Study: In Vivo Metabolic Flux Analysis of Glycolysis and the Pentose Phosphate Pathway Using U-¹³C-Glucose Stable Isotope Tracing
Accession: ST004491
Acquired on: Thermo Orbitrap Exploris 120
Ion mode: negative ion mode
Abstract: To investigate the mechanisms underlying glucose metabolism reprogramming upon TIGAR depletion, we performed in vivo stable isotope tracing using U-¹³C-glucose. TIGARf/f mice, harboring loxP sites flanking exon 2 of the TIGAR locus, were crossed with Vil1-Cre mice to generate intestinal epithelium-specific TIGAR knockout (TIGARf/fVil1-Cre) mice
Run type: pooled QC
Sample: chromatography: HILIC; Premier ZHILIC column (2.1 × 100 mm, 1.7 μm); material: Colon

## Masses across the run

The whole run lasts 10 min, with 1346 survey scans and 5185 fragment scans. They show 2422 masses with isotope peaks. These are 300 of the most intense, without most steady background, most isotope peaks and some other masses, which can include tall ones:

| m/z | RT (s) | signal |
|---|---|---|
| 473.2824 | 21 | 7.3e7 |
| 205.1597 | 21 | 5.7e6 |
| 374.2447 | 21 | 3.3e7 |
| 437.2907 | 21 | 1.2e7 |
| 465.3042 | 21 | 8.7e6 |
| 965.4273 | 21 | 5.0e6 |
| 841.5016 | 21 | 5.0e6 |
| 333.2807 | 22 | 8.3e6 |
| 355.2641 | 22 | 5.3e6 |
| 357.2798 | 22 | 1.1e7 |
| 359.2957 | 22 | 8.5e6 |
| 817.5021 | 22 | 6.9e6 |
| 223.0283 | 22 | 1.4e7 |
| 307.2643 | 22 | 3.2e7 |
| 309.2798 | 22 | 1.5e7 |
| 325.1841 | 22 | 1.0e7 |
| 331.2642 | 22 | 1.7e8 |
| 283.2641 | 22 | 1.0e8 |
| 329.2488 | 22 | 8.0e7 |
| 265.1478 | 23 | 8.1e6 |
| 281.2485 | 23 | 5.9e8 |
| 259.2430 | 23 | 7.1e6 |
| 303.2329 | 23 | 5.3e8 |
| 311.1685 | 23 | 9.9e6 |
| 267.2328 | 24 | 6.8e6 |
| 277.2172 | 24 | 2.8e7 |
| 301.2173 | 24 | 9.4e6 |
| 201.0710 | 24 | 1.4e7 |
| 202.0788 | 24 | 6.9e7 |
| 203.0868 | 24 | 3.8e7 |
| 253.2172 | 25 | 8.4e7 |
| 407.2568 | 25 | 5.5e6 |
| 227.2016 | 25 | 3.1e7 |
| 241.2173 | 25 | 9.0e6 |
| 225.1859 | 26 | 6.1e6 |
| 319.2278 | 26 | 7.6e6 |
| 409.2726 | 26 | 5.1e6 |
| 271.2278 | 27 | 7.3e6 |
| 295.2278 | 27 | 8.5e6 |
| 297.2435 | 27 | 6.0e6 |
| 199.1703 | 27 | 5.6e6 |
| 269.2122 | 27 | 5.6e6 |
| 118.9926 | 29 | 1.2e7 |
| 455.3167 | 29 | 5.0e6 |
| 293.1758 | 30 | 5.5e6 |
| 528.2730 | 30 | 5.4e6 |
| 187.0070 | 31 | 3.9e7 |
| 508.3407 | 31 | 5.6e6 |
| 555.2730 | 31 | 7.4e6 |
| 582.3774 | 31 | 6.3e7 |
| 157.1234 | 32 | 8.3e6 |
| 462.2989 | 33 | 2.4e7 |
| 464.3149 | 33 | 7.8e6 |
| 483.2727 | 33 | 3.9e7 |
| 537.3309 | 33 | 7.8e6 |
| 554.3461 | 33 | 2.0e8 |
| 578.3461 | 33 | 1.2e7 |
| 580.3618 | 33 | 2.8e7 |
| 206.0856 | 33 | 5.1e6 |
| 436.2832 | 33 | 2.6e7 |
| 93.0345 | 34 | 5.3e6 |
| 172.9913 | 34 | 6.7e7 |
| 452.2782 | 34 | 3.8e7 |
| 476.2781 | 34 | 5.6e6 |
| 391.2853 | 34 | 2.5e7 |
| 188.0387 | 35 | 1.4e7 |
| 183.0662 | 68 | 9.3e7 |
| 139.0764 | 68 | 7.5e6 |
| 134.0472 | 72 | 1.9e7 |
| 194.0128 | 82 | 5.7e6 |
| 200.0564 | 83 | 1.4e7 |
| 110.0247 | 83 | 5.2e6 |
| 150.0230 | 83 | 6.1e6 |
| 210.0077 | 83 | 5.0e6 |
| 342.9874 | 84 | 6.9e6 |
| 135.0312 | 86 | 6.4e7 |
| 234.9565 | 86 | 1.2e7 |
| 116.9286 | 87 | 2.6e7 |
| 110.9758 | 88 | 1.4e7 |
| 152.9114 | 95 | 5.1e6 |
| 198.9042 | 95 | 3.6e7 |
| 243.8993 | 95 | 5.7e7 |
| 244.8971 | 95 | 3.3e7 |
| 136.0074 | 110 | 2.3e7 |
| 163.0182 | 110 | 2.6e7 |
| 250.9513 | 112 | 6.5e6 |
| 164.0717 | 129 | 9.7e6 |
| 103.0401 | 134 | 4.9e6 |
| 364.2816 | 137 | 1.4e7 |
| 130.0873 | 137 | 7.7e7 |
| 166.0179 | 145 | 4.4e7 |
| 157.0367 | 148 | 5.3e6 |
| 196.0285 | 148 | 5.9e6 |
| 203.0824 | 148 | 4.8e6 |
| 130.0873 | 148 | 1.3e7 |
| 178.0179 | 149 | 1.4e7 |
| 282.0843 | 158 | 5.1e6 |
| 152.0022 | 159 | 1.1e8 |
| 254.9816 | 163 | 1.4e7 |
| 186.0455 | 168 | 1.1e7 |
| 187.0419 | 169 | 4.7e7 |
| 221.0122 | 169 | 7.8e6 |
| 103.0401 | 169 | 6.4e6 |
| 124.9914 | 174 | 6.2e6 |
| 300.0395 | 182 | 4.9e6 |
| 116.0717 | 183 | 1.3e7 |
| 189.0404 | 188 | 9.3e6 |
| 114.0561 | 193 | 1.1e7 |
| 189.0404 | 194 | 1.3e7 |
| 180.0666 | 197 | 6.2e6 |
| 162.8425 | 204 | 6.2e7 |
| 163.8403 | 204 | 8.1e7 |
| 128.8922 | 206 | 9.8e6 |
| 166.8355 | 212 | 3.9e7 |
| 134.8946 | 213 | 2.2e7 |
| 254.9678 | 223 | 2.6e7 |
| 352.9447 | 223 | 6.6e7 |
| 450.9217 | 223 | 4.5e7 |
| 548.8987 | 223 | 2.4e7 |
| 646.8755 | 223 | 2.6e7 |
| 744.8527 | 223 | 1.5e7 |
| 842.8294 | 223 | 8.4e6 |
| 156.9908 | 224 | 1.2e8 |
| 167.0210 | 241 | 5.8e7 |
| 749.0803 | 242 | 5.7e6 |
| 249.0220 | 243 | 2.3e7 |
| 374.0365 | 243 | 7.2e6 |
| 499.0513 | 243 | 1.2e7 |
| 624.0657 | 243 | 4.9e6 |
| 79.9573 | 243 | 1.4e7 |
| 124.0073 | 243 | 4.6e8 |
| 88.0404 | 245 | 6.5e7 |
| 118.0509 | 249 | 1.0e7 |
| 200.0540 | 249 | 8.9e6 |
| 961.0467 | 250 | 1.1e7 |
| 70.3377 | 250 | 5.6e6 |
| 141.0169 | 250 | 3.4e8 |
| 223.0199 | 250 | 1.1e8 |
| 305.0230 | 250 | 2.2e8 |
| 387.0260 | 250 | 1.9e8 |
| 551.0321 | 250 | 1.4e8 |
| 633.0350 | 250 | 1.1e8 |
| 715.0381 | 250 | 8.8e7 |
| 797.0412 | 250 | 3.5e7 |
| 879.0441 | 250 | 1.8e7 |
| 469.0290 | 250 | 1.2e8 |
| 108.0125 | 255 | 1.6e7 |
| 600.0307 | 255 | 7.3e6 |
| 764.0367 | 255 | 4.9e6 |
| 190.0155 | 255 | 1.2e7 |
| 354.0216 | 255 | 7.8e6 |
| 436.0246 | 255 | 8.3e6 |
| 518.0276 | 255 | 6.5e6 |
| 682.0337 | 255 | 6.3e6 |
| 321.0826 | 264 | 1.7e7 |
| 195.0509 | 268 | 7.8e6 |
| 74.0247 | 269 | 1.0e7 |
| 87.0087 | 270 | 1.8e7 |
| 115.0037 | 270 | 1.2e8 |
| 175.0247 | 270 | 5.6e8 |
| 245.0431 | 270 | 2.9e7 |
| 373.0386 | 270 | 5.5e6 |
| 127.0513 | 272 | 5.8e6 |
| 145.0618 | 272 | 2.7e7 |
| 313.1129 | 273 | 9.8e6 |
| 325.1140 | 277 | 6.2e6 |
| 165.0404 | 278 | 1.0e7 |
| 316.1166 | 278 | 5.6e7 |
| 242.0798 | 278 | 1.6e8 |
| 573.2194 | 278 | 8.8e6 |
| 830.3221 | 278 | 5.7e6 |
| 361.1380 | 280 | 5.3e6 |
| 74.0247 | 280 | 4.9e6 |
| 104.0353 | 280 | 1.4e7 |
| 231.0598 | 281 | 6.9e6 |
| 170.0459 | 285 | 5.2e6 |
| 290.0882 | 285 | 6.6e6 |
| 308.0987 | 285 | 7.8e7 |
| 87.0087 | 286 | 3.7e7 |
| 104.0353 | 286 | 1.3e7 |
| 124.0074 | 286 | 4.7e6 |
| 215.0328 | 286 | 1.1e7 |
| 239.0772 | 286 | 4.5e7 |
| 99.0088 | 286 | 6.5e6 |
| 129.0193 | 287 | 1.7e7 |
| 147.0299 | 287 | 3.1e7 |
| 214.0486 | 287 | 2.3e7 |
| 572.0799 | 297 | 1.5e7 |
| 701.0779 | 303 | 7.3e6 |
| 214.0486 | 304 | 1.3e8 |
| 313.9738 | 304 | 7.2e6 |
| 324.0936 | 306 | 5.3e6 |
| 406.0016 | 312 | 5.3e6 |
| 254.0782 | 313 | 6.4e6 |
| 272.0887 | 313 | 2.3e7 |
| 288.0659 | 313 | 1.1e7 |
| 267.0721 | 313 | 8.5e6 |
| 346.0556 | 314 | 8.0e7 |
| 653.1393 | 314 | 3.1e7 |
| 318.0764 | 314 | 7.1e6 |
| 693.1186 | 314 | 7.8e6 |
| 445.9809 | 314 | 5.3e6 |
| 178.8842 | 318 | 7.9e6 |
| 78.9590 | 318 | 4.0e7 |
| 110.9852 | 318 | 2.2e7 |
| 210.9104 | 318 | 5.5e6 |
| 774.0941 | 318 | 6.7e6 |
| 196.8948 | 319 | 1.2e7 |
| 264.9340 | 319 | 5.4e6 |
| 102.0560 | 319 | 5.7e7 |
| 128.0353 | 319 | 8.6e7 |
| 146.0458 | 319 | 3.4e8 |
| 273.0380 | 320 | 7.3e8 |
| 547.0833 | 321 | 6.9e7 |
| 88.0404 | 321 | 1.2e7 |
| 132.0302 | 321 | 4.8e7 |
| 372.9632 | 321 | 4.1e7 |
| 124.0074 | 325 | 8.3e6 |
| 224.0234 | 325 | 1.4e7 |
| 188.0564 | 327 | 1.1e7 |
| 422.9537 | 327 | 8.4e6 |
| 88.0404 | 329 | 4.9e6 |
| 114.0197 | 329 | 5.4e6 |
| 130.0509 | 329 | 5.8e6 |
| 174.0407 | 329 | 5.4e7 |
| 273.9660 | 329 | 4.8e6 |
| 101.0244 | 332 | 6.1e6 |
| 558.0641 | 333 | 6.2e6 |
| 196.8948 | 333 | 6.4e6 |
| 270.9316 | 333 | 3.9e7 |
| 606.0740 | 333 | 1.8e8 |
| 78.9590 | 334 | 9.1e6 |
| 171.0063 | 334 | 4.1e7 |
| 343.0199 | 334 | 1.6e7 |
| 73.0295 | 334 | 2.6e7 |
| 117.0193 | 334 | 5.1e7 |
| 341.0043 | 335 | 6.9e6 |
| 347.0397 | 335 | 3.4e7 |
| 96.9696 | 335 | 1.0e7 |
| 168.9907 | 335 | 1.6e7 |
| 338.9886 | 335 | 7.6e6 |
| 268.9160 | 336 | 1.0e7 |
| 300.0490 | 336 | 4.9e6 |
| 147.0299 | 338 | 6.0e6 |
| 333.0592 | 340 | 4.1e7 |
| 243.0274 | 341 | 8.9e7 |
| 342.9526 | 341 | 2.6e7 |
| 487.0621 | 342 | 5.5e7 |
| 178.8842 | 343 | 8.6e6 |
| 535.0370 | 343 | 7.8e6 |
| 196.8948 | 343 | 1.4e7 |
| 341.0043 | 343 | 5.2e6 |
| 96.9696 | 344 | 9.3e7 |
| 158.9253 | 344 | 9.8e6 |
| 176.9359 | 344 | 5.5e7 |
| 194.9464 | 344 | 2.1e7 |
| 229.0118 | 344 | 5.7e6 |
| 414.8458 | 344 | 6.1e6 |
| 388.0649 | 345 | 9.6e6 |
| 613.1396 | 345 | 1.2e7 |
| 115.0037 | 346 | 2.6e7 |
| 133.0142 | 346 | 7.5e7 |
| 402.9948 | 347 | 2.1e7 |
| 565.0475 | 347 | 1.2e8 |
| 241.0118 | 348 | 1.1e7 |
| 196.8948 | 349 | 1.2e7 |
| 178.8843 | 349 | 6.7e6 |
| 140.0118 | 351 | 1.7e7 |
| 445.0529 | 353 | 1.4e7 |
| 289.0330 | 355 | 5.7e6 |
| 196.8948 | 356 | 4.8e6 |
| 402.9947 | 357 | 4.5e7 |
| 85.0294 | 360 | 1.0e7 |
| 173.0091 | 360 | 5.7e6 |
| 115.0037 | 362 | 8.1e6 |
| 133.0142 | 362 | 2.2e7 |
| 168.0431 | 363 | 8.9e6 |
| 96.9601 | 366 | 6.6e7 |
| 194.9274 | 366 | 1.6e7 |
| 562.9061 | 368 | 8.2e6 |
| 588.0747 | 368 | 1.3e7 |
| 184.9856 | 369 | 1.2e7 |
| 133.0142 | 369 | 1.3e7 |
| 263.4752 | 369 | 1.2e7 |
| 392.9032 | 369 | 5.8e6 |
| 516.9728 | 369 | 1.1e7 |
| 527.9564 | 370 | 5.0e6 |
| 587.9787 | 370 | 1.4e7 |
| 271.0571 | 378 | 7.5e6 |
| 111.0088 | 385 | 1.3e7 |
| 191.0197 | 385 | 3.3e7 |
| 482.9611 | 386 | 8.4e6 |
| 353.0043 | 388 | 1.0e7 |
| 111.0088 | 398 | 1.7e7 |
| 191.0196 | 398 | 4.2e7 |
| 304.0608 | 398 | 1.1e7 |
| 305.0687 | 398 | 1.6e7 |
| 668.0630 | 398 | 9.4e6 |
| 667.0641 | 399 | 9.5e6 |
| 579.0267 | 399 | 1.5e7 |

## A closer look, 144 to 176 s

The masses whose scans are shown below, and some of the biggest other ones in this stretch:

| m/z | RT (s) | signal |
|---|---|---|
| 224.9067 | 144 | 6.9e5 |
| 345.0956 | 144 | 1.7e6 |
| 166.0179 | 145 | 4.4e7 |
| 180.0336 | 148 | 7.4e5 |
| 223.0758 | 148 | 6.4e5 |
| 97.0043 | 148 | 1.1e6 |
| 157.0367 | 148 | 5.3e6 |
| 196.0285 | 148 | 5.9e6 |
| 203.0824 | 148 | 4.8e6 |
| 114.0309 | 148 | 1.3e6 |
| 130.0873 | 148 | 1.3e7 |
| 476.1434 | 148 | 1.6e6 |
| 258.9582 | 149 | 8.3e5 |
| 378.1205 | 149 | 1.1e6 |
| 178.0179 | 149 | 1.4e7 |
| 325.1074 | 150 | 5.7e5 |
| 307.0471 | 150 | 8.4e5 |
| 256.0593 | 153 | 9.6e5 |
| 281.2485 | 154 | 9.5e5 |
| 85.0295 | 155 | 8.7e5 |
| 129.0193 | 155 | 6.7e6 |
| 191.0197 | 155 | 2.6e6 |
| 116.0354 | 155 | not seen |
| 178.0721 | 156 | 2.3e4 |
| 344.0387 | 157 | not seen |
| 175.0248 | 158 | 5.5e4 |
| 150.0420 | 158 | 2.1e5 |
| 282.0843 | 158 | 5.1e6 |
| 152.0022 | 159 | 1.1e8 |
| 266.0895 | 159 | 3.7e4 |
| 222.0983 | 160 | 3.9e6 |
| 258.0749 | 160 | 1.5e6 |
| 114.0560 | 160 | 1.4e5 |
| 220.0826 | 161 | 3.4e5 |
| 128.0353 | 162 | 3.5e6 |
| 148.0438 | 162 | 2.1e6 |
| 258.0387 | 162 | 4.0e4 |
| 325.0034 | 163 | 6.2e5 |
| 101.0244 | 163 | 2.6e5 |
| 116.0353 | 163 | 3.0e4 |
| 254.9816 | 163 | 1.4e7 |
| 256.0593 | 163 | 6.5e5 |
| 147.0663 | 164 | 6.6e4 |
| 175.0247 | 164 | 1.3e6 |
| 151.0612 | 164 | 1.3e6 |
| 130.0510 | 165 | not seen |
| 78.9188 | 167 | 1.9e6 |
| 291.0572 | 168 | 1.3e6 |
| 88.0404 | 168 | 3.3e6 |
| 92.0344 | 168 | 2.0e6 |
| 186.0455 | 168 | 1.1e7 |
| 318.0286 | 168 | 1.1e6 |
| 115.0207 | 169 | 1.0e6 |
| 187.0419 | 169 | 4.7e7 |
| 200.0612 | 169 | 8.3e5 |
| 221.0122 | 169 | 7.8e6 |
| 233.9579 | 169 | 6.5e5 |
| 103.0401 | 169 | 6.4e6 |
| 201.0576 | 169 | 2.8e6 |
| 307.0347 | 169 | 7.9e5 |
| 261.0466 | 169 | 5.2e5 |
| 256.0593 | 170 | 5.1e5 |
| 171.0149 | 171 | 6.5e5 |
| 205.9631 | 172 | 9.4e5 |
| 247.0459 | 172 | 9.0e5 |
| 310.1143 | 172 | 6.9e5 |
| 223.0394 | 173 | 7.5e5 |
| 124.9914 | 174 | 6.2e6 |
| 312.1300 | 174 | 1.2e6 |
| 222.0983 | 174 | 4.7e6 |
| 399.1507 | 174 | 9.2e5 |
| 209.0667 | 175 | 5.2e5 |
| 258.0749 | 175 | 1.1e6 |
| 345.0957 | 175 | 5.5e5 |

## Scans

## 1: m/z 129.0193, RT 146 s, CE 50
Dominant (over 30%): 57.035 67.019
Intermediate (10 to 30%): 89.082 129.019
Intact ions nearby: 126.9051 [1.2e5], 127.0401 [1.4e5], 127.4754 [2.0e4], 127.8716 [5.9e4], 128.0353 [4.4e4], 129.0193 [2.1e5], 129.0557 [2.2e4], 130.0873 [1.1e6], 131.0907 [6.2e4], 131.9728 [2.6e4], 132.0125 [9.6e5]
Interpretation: The ion is C5H5O4-. Estimated probability 1.00.
Peak formulas, by exact mass:
57.035 C3H5O- (loss of C2O3)
67.019 C4H3O- (loss of CH2O3)
129.019 C5H5O4- (precursor)

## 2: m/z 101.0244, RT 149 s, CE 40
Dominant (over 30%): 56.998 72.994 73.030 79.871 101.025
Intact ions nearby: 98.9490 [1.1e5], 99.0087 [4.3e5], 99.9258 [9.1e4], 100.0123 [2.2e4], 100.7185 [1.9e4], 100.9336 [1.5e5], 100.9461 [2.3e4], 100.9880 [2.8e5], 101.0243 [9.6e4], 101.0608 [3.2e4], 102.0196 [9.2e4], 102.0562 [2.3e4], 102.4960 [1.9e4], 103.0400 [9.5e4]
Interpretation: The ion is C4H5O3-. Estimated probability 0.99.
Peak formulas, by exact mass:
56.998 C2HO2- (loss of C2H4O)
72.994 C2HO3- (loss of C2H4)
73.030 C3H5O2- (loss of CO)
101.025 C4H5O3- (precursor)

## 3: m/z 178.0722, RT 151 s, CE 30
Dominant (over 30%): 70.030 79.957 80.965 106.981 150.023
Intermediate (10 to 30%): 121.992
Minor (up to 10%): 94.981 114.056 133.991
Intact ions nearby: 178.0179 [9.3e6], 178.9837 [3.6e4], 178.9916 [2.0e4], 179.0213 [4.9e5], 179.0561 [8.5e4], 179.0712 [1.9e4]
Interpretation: The ion is C6H12NO5-. This scan alone may not settle the call. The spectrum may be mixed.

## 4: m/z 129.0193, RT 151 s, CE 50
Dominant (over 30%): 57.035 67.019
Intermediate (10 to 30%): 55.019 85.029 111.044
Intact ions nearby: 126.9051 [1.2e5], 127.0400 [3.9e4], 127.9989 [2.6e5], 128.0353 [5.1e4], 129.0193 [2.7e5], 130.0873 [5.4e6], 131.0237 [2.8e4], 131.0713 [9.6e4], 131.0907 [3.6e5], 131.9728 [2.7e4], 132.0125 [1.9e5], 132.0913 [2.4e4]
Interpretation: The ion is C5H5O4-. Estimated probability 1.00.
Peak formulas, by exact mass:
55.019 C3H3O- (loss of C2H2O3)
57.035 C3H5O- (loss of C2O3)
67.019 C4H3O- (loss of CH2O3)
85.029 C4H5O2- (loss of CO2)

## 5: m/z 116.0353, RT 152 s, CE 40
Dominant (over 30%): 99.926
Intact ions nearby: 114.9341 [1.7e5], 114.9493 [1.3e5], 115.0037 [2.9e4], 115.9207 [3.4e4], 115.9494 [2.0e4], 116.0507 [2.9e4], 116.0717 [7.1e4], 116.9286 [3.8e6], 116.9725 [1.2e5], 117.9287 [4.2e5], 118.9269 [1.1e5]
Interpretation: Ion formula probably C4H6NO3-. Much of the strong signal is not assigned to this ion.

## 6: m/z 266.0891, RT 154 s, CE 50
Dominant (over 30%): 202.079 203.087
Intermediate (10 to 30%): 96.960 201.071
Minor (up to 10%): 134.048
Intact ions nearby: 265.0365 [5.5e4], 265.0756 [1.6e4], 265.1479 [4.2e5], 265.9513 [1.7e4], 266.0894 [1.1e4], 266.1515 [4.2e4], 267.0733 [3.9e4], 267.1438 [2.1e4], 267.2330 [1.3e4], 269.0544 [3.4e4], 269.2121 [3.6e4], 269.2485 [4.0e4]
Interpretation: Ion formula probably C10H12N5O4-. Much of the strong signal is not assigned to this ion. The spectrum may be mixed.

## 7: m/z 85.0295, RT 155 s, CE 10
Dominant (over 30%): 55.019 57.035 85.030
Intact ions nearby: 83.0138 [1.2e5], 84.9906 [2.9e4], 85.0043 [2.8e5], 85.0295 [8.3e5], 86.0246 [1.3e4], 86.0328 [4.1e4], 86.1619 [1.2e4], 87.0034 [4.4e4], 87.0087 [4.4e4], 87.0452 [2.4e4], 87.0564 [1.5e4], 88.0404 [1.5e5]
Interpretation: Ion C4H5O2-, likely [M-H]- of C4H6O2; structure open. Estimated probability 0.99.
Possible structures for C4H6O2 [M-H]- (probability):
Methacrylic acid, C=C(C)C(=O)O 0.33
Crotonic acid, CC=CC(=O)O 0.14
something else 0.53
Peak formulas, by exact mass:
55.019 C3H3O- (loss of CH2O)
57.035 C3H5O- (loss of CO)
85.030 C4H5O2- (precursor)

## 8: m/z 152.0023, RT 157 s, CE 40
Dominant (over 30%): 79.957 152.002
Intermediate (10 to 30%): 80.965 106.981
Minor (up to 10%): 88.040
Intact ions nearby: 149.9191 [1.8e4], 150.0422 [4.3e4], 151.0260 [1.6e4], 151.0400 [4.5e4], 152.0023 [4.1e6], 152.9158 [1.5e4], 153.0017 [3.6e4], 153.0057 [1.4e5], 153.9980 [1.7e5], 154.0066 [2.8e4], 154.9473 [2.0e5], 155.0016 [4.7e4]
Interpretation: Ion C3H6NO4S-, likely [M-H]- of C3H7NO4S; structure open. Estimated probability 1.00. Class: Organic sulfonic acids and derivatives.
Possible structures for C3H7NO4S [M-H]- (probability):
2-formamidoethanesulfonic acid, O=CNCCS(=O)(=O)O (in silico) 0.19
something else 0.81
Peak formulas, by exact mass:
80.965 HO3S- (loss of C3H5NO)
88.040 C3H6NO2- (loss of O2S)
106.981 C2H3O3S- (loss of CH3NO)
152.002 C3H6NO4S- (precursor)

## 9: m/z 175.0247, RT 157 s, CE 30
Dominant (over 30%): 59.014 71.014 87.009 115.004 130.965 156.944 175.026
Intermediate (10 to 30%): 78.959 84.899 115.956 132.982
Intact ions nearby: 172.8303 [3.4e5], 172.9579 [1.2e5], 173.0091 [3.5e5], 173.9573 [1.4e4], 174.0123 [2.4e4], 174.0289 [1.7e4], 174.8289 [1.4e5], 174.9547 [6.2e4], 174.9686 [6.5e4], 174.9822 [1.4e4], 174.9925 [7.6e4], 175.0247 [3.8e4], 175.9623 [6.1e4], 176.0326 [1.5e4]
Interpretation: The ion is C6H7O6-. Estimated probability 1.00.
Peak formulas, by exact mass:
59.014 C2H3O2-
71.014 C3H3O2-
87.009 C3H3O3- (loss of C3H4O3)
115.004 C4H3O4- (loss of C2H4O2)
175.026 C6H7O6- (precursor)

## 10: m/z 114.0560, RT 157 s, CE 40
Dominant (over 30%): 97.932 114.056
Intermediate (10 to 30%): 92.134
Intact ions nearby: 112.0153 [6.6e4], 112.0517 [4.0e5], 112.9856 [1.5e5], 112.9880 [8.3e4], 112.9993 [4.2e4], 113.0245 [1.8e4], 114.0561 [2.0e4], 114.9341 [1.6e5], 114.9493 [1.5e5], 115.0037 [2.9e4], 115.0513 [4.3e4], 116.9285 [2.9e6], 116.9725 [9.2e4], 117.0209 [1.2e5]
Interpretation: Ion formula probably C5H8NO2-. This scan alone may not settle the call.

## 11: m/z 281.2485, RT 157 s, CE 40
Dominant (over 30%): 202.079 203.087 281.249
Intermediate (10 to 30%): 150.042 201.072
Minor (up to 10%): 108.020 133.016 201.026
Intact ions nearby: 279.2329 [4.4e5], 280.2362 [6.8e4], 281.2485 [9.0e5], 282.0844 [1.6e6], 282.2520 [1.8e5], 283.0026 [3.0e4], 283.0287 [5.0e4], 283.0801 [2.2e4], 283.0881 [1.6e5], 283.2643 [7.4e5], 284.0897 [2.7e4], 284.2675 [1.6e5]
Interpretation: The ion is C18H33O2-.

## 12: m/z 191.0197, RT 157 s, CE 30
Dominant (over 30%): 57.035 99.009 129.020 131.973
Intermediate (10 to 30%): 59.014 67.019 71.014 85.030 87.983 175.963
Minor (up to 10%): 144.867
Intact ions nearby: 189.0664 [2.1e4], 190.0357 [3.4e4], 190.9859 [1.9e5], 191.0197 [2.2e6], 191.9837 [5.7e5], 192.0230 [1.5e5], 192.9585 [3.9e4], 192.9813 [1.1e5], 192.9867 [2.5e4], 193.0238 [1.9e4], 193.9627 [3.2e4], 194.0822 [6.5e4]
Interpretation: Tentatively Citric acid, O=C(O)CC(O)(CC(=O)O)C(=O)O (C6H8O7, [M-H]-). Estimated probability 0.63.
Possible structures for C6H8O7 [M-H]- (probability):
Citric acid, O=C(O)CC(O)(CC(=O)O)C(=O)O 0.63
Glucaro-1,4-lactone, O=C1OC(C(O)C(=O)O)C(O)C1O 0.05
something else 0.32
Peak formulas, by exact mass:
57.035 C3H5O-
59.014 C2H3O2-
67.019 C4H3O-
71.014 C3H3O2-
85.030 C4H5O2-
99.009 C4H3O3- (loss of C2H4O4)
129.020 C5H5O4- (loss of CH2O3)

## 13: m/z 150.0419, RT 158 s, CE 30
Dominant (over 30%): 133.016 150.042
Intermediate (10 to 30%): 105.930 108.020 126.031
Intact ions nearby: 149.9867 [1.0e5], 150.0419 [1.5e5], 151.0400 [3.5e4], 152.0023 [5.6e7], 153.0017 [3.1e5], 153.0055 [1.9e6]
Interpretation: Tentatively guanine, Nc1nc(O)c2[nH]cnc2n1 (C5H5N5O, [M-H]-). Estimated probability 0.60.
Possible structures for C5H5N5O [M-H]- (probability):
guanine, Nc1nc(O)c2[nH]cnc2n1 0.60
something else 0.40
Peak formulas, by exact mass:
108.020 C4H2N3O- (loss of CH2N2)
150.042 C5H4N5O- (precursor)

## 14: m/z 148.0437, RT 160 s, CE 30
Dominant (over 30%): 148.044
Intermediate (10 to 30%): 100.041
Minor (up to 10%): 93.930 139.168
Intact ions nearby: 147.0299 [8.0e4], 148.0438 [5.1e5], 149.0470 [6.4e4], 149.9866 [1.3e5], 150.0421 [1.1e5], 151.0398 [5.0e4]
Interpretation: Ion C5H10NO2S-, likely [M-H]- of C5H11NO2S; structure open. Estimated probability 0.98.
Possible structures for C5H11NO2S [M-H]- (probability):
Methionine, CSCCC(N)C(=O)O 0.36
something else 0.64
Peak formulas, by exact mass:
100.041 C4H6NO2- (loss of CH4S)
148.044 C5H10NO2S- (precursor)

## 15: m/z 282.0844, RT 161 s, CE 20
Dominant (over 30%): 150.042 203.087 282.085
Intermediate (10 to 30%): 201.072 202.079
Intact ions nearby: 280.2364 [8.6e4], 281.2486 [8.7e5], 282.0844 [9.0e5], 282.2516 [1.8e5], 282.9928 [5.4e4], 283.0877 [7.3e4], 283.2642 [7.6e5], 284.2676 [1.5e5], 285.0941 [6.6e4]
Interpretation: [M-H]- of C10H13N5O5; a weak lead is Guanosine, Nc1nc2c(ncn2C2OC(CO)C(O)C2O)c(=O)[nH]1 or something close to it. Estimated probability 0.65. Class: Purine nucleosides.
Possible structures for C10H13N5O5 [M-H]- (probability):
Guanosine, Nc1nc2c(ncn2C2OC(CO)C(O)C2O)c(=O)[nH]1 0.22
something else 0.78
Peak formulas, by exact mass:
150.042 C5H4N5O-
282.085 C10H12N5O5- (precursor)

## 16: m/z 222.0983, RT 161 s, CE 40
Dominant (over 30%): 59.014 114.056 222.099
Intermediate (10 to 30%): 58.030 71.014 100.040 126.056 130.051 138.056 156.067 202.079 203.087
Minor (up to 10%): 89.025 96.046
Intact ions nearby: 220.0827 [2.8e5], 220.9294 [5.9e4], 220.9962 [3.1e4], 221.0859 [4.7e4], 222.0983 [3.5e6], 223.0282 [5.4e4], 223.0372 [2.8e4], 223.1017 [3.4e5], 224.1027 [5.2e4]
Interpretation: The ion is C8H16NO6-. Estimated probability 1.00.
Peak formulas, by exact mass:
58.030 C2H4NO-
59.014 C2H3O2-
71.014 C3H3O2-
89.025 C3H5O3-
96.046 C5H6NO-
100.040 C4H6NO2-
114.056 C5H8NO2-
126.056 C6H8NO2-
130.051 C5H8NO3- (loss of C3H8O3)
138.056 C7H8NO2-
156.067 C7H10NO3-
222.099 C8H16NO6- (precursor)

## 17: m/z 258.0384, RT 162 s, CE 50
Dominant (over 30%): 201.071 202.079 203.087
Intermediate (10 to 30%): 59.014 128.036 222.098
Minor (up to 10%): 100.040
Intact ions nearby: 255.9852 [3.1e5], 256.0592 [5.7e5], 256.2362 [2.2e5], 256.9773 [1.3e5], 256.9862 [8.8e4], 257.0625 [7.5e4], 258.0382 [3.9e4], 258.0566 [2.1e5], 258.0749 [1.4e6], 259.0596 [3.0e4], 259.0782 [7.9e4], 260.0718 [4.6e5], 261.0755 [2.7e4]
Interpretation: Ion formula probably C11H9NNaO5-. This ion alone may not settle the call. Much of the strong signal is not assigned to this ion. The spectrum may be mixed.

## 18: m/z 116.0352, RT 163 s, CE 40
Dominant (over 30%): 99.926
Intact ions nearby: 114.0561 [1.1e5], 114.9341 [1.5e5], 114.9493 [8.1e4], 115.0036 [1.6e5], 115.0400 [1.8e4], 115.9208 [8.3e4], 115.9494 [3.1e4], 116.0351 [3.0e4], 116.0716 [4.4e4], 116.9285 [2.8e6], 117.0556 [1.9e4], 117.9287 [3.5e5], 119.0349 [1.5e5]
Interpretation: Ion formula probably C4H6NO3-. Much of the strong signal is not assigned to this ion. The spectrum may be mixed.

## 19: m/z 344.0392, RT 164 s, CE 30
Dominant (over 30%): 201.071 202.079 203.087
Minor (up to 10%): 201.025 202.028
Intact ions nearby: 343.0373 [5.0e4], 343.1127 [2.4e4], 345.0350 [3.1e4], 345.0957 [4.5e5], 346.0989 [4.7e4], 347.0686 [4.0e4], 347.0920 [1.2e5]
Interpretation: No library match. Formula candidates: C17H11FNO4S-, score 0.13.

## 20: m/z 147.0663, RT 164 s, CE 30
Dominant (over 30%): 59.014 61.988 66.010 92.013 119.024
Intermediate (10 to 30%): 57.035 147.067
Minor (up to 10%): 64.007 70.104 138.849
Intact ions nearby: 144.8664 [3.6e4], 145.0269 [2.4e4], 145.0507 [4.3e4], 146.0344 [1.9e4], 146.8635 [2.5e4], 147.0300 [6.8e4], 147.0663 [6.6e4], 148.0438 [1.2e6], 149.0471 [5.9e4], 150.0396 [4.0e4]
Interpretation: The ion is C6H11O4-. The spectrum may be mixed.

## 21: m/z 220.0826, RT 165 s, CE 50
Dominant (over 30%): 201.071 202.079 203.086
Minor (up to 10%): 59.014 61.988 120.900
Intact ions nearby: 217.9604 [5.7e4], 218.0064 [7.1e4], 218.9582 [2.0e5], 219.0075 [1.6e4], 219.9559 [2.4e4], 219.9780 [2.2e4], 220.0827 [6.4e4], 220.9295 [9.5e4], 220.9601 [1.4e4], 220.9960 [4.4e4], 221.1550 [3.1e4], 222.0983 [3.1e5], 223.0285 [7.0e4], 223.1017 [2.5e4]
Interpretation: Ion formula probably C8H14NO6-. This ion alone may not settle the call. Much of the strong signal is not assigned to this ion.

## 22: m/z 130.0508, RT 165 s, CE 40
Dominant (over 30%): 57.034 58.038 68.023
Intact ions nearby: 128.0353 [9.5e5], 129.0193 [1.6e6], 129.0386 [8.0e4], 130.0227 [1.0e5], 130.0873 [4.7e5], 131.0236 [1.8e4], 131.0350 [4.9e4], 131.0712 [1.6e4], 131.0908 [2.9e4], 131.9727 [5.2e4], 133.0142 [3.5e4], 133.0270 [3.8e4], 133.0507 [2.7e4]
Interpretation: The ion is C5H8NO3-.

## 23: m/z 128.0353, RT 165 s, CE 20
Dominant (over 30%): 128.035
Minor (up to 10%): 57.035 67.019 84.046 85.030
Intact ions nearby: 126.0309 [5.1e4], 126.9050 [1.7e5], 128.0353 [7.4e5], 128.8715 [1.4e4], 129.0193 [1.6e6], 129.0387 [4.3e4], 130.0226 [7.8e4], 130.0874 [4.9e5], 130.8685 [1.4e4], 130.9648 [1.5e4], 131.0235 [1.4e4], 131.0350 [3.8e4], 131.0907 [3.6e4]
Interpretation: The ion is C5H6NO3-. Estimated probability 0.99.
Peak formulas, by exact mass:
57.035 C3H5O- (loss of C2HNO2)
67.019 C4H3O- (loss of CH3NO2)
84.046 C4H6NO- (loss of CO2)
85.030 C4H5O2- (loss of HNCO)
128.035 C5H6NO3- (precursor)

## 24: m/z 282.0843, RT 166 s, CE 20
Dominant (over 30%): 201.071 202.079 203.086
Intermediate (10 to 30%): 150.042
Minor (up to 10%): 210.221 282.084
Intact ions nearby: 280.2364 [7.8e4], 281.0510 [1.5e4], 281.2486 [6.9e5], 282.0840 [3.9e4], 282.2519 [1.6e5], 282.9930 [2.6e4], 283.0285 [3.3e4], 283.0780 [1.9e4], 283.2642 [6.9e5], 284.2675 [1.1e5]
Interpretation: Ion formula probably C10H12N5O5-. Much of the strong signal is not assigned to this ion. The spectrum may be mixed.

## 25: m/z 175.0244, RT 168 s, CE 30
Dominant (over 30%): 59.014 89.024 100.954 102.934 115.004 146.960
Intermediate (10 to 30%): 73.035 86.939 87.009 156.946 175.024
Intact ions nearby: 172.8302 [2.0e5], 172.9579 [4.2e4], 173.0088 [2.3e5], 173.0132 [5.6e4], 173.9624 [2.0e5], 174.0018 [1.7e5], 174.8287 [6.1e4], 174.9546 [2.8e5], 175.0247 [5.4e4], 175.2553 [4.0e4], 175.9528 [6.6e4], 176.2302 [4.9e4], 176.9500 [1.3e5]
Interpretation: The ion is C6H7O6-. The spectrum may be mixed.

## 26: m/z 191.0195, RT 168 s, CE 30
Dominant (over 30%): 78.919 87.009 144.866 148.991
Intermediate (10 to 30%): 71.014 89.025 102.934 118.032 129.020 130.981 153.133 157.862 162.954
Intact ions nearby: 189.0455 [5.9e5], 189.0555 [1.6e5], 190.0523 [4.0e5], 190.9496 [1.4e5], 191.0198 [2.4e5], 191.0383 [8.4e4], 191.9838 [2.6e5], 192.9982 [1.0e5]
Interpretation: The ion is C6H7O7-. This scan alone may not settle the call. Much of the strong signal is not assigned to this ion.

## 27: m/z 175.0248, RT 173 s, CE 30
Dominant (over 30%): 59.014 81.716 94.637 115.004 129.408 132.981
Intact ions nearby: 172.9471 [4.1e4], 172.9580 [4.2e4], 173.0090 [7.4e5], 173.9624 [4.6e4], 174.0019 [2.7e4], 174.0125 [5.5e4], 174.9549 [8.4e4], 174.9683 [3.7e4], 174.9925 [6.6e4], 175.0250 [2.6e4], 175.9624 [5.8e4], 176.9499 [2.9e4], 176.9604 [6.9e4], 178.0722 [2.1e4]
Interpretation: The ion is C6H7O6-. Much of the strong signal is not assigned to this ion. The spectrum may be mixed.

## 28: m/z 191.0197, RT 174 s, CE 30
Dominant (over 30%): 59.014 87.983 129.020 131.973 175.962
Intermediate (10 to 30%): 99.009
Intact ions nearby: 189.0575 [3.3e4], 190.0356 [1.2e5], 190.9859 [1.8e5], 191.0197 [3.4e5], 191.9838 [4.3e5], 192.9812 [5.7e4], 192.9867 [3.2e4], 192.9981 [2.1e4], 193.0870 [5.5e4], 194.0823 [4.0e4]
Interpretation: The ion is C6H7O7-. Much of the strong signal is not assigned to this ion.

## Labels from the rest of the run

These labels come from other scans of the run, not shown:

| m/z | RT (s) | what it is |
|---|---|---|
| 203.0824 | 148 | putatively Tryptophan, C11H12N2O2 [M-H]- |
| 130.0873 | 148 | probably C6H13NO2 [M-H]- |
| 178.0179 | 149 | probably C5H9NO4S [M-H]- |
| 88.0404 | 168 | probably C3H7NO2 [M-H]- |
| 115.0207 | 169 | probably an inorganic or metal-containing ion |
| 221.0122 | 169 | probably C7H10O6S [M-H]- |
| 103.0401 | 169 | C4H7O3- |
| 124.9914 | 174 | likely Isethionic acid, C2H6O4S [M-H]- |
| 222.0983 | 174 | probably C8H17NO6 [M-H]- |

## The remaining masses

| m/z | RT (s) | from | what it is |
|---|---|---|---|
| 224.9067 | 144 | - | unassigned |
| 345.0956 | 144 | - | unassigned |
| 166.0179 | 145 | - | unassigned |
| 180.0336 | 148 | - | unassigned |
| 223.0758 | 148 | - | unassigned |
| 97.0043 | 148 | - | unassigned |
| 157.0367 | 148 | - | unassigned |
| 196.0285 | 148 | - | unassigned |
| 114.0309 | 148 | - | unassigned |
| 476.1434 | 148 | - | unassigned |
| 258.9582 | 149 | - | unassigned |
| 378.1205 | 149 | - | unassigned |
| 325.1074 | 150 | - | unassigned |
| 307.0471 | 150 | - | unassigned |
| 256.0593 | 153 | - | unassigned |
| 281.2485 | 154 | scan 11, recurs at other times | probably C18H33O2- (perhaps background, or a peak's tail) |
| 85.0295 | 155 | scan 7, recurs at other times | probably C4H6O2 [M-H]- (perhaps background, or a peak's tail) |
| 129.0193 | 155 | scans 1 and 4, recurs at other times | C5H5O4- (perhaps background, or a peak's tail) |
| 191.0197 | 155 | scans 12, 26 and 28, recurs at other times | tentatively Citric acid, C6H8O7 [M-H]- (perhaps background, or a peak's tail) |
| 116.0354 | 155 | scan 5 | tentatively C4H6NO3- (the spectrum may be mixed) (not in the survey scan, so doubtful) |
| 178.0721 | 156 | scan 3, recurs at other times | probably C6H12NO5- (the spectrum may be mixed) (perhaps background, or a peak's tail) |
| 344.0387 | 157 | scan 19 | unassigned |
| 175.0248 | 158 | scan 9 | C6H7O6- |
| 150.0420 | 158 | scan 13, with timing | tentatively guanine, C5H5N5O [M-H]-, though it may just be an in-source fragment of the molecule that gives 282.0843 (tentatively Guanosine or an isomer) |
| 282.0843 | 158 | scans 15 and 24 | tentatively Guanosine or an isomer, C10H13N5O5 [M-H]- |
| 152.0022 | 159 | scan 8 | probably C3H7NO4S [M-H]- |
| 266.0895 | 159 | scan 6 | tentatively C10H12N5O4- (the spectrum may be mixed) |
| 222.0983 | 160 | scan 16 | C8H16NO6- |
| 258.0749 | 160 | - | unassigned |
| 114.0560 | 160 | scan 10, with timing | C5H8NO2-, probably an in-source fragment of the molecule that gives 222.0983 (C8H16NO6-) |
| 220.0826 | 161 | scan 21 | tentatively C8H14NO6- (the spectrum may be mixed) |
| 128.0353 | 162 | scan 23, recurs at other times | C5H6NO3- (perhaps background, or a peak's tail) |
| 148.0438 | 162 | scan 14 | probably C5H11NO2S [M-H]- |
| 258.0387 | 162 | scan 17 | tentatively C11H9NNaO5- (the spectrum may be mixed) |
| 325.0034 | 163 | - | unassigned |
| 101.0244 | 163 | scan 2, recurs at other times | C4H5O3- (perhaps background, or a peak's tail) |
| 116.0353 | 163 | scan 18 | tentatively C4H6NO3- (the spectrum may be mixed) |
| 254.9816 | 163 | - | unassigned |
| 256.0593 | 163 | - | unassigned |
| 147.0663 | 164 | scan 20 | probably C6H11O4- (the spectrum may be mixed) |
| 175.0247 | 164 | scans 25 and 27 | probably C6H7O6- (the spectrum may be mixed) |
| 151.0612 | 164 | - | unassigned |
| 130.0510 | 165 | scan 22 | probably C5H8NO3- (not in the survey scan, so doubtful) |
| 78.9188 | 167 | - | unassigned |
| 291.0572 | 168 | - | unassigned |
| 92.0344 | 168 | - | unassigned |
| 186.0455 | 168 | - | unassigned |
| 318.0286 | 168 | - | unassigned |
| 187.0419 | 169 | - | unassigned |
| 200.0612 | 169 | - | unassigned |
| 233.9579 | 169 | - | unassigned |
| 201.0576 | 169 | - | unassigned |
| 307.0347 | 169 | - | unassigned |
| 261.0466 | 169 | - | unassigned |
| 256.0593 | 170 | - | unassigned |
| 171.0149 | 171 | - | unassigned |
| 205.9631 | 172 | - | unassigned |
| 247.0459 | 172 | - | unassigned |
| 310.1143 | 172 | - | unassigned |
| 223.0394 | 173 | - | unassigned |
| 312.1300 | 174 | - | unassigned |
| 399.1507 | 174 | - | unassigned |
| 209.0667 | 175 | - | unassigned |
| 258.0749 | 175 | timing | probably [M+Cl]- of the molecule that gives 222.0983 (C8H17NO6) |
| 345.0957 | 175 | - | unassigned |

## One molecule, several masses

- At 174 s, 2 masses probably come from one molecule, C8H17NO6: 222.0983 [M-H]- and 258.0749 [M+Cl]-.